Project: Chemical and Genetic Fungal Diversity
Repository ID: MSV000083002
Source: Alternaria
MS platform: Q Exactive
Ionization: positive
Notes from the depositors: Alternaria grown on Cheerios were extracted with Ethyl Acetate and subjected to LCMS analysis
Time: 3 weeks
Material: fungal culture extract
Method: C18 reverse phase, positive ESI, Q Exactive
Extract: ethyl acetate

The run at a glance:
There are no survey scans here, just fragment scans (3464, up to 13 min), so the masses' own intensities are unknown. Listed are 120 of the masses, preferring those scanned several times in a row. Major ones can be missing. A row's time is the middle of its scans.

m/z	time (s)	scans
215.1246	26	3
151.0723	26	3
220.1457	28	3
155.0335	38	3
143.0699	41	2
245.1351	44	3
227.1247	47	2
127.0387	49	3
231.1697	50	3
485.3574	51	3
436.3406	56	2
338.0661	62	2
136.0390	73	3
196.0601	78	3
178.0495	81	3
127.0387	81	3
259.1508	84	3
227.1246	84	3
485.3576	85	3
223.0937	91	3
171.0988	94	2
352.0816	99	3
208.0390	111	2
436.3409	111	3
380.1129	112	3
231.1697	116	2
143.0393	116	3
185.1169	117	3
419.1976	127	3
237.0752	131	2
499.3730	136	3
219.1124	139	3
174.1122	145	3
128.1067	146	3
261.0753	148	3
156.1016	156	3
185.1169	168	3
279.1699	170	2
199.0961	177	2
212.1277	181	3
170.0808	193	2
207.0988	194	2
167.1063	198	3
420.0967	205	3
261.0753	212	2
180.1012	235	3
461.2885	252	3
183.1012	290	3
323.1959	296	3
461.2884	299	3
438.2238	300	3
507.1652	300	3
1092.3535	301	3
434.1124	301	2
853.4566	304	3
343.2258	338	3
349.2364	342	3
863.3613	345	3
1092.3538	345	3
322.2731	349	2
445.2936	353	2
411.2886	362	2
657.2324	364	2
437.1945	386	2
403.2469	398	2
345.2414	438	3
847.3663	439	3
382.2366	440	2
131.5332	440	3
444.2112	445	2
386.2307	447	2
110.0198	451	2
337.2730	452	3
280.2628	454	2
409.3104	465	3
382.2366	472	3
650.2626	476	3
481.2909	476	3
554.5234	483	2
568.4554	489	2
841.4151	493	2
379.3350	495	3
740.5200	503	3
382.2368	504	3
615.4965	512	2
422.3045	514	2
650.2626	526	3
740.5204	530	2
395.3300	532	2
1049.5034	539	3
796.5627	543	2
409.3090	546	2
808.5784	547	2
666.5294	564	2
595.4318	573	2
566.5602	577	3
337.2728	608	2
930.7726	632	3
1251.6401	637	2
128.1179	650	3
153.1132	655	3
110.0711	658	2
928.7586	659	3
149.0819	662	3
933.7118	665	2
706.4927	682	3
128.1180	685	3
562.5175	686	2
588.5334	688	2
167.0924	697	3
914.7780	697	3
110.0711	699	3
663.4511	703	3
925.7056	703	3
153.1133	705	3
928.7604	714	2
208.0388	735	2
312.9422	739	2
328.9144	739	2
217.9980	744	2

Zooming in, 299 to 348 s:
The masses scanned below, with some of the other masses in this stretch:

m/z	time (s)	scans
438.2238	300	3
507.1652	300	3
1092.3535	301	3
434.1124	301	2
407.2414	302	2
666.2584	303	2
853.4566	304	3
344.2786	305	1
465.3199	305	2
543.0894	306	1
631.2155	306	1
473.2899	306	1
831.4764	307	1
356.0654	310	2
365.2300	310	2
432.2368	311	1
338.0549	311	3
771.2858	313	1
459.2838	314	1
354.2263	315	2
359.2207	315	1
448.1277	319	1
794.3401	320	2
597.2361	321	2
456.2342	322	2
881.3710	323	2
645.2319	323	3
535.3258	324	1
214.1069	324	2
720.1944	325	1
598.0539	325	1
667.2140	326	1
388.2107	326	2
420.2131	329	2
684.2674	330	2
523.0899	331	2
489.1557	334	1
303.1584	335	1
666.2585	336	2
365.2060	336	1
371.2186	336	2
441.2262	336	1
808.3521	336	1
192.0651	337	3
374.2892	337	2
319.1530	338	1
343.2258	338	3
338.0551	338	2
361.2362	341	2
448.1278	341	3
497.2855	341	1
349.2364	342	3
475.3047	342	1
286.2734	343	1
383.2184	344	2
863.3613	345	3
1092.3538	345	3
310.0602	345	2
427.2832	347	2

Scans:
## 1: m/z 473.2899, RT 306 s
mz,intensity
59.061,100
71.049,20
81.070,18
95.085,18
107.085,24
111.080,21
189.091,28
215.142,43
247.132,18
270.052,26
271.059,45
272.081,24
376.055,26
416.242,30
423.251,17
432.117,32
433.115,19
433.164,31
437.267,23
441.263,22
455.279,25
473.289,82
Precursor loses H2O to 455.279. Ion formula probably C28H41O6+.

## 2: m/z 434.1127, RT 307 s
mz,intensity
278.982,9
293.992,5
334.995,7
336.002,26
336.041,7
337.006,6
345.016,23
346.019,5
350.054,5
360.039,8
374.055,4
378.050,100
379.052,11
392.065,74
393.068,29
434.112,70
Precursor loses C3H6 to 392.065, C4H8 to 378.050.

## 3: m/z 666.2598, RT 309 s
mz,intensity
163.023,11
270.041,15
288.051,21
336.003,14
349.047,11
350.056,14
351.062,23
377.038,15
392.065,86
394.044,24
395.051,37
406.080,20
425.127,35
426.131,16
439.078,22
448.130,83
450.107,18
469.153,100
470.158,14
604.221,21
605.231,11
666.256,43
No confident match or formula.

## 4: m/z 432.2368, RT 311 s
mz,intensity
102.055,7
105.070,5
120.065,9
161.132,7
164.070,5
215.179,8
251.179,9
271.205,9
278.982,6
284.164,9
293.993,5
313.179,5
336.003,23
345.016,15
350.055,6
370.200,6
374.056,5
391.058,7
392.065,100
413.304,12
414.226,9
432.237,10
Composition C24H34NO6+; not identified further. This scan alone may not settle the call. Some main peaks are unassigned, so the spectrum may be mixed.

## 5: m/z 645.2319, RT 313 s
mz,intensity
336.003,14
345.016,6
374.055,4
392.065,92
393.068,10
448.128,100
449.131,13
Ion formula probably C33H39O13+. The selected precursor is its M+2 isotope peak.

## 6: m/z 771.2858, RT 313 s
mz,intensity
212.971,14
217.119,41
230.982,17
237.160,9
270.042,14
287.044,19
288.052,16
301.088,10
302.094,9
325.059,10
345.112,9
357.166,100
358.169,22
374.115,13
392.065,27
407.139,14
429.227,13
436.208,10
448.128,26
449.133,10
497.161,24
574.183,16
No confident match or formula.

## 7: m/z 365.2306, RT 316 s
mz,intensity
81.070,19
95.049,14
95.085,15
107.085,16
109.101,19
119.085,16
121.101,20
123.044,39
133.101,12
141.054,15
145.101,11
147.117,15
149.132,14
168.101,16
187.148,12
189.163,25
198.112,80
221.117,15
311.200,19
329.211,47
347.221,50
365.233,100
Precursor loses H2O to 347.221, 2 H2O to 329.211, 3 H2O to 311.200. C21H33O5+; most likely C21H32O5 as [M+H]+. No structure assigned.

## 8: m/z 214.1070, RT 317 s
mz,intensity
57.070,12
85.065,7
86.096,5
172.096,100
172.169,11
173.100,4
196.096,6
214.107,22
Precursor loses C2H2O to 172.096. C10H16NO4+; most likely C10H15NO4 as [M+H]+. No structure assigned.

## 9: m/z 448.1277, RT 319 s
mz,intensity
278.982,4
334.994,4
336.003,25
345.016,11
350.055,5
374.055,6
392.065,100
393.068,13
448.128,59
Reads as metal adduct ion.

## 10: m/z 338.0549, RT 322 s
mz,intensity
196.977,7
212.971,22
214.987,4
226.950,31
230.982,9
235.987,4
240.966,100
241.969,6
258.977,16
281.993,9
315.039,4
Reads as inorganic or metal-containing ion.

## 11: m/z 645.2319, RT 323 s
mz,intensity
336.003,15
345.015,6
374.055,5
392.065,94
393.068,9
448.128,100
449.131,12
Ion formula probably C33H39O13+. The selected precursor is its M+2 isotope peak.

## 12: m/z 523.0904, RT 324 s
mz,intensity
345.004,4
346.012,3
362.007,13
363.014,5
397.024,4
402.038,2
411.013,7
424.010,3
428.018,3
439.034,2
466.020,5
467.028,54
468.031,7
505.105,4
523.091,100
Precursor loses C4H8 to 467.028. Formula candidates: C24H19N4O8S+ 0.08.

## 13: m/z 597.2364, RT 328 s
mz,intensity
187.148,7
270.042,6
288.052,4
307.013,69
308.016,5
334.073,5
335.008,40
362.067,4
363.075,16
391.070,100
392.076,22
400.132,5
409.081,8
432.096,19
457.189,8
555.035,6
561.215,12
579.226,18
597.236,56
Precursor loses H2O to 579.226, 2 H2O to 561.215. Formula candidates: C30H37N4O7S+ 0.22.

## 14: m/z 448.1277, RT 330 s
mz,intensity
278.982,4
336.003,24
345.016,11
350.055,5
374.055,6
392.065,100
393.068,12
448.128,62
Reads as metal adduct ion.

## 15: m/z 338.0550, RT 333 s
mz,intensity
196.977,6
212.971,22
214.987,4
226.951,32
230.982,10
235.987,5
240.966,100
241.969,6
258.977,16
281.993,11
Reads as inorganic or metal-containing ion.

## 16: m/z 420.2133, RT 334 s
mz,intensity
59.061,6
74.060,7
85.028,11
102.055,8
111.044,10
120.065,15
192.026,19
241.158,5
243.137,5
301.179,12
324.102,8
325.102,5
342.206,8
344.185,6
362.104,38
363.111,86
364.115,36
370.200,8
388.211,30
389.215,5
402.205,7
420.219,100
Ion formula probably C24H31NNaO4+. This scan alone may not settle the call.

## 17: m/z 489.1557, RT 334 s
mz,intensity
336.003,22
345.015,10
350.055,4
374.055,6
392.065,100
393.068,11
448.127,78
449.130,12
Level 4: C20H23FN8O4P+.

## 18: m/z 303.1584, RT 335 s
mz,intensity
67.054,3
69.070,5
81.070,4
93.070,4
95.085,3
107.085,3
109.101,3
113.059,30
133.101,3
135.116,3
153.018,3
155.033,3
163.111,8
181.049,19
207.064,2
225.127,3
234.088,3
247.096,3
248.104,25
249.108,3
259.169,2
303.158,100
Composition C18H23O4+; not identified further.

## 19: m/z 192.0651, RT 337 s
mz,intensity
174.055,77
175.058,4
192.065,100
Composition C10H10NO3+; not identified further.

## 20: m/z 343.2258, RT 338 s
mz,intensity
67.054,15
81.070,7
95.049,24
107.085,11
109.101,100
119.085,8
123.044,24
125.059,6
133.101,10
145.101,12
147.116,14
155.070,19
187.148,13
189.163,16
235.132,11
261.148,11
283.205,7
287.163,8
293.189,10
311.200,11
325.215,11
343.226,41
Composition C22H31O3+; not identified further. Class: Prenol lipids.

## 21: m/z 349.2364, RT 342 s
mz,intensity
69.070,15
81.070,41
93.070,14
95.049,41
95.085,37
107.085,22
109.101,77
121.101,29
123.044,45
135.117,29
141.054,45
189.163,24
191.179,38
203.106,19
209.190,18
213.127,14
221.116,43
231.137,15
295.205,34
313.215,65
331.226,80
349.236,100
C21H33O4+; most likely C21H32O4 as [M+H]+. No structure assigned. Class: Prenol lipids.

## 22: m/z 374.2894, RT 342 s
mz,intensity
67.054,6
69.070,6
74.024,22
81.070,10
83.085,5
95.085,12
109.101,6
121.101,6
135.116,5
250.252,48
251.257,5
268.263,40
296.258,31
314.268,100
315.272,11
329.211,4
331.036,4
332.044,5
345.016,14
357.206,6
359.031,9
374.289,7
C20H40NO5+; most likely C20H39NO5 as [M+H]+. No structure assigned. Class: Carboxylic acids and derivatives.
Structure candidates for C20H39NO5 [M+H]+, most likely first: CCCCCCCCCCCCCC(CC(O)C(N)C(=O)O)OC(C)=O (in silico), p=12%; other, p=88%

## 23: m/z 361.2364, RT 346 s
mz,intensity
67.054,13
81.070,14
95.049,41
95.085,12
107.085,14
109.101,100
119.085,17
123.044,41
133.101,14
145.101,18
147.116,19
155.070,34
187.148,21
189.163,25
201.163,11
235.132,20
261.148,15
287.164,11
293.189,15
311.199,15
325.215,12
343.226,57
Composition C22H33O4+; not identified further. Class: Prenol lipids.

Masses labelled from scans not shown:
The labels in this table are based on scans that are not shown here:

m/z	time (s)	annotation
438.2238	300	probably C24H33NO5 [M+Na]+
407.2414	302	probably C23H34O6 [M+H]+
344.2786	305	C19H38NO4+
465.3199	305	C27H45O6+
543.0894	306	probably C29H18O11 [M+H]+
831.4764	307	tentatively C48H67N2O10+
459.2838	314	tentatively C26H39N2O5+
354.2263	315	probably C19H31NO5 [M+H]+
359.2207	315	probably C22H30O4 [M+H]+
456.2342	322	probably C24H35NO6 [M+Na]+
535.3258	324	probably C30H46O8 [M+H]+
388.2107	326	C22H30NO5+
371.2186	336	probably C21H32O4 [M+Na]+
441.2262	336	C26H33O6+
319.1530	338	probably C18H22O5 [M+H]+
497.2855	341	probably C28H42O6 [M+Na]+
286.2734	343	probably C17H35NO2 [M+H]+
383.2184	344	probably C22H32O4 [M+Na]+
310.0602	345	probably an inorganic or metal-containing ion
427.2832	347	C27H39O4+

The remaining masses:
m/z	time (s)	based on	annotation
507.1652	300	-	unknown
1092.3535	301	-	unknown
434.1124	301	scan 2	unknown
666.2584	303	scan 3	unknown
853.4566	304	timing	probably [2M+Na]+ of the molecule that gives 438.2238 (C24H33NO5)
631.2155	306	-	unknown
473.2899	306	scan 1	tentatively C28H41O6+
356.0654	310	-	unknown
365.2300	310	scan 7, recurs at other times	probably C21H32O5 [M+H]+ (perhaps background, or a peak's tail)
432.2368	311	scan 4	probably C24H34NO6+ (the spectrum may be mixed)
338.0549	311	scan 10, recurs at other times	probably an inorganic or metal-containing ion (perhaps background, or a peak's tail)
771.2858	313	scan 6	unknown
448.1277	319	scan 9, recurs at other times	probably a metal adduct ion (perhaps background, or a peak's tail)
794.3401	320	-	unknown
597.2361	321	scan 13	unknown
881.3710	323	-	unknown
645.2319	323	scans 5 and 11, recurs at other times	perhaps an isotope peak of C33H39O13+ (perhaps background, or a peak's tail)
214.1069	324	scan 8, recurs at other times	probably C10H15NO4 [M+H]+ (perhaps background, or a peak's tail)
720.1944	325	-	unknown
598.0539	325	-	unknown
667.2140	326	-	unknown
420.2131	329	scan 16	tentatively C24H31NNaO4+
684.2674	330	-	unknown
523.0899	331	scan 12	unknown
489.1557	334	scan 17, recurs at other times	C20H23FN8O4P+ (perhaps background, or a peak's tail)
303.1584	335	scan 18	C18H23O4+
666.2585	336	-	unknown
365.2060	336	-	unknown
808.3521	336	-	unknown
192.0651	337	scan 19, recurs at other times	C10H10NO3+ (perhaps background, or a peak's tail)
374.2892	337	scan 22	probably C20H39NO5 [M+H]+
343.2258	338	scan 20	C22H31O3+
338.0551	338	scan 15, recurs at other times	probably an inorganic or metal-containing ion (perhaps background, or a peak's tail)
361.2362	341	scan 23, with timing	probably [M+H]+ of the molecule that gives 383.2184 (C22H32O4)
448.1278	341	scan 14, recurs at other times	probably a metal adduct ion (perhaps background, or a peak's tail)
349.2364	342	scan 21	probably C21H32O4 [M+H]+
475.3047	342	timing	probably [M+H]+ of the molecule that gives 497.2855 (C28H42O6)
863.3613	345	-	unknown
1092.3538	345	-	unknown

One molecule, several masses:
- At 300 s, 2 masses probably come from one molecule, C24H33NO5: 438.2238 [M+Na]+ and 853.4566 [2M+Na]+.
- At 341 s, 2 masses probably come from one molecule, C28H42O6: 497.2855 [M+Na]+ and 475.3047 [M+H]+.
- At 344 s, 2 masses probably come from one molecule, C22H32O4: 383.2184 [M+Na]+ and 361.2362 [M+H]+.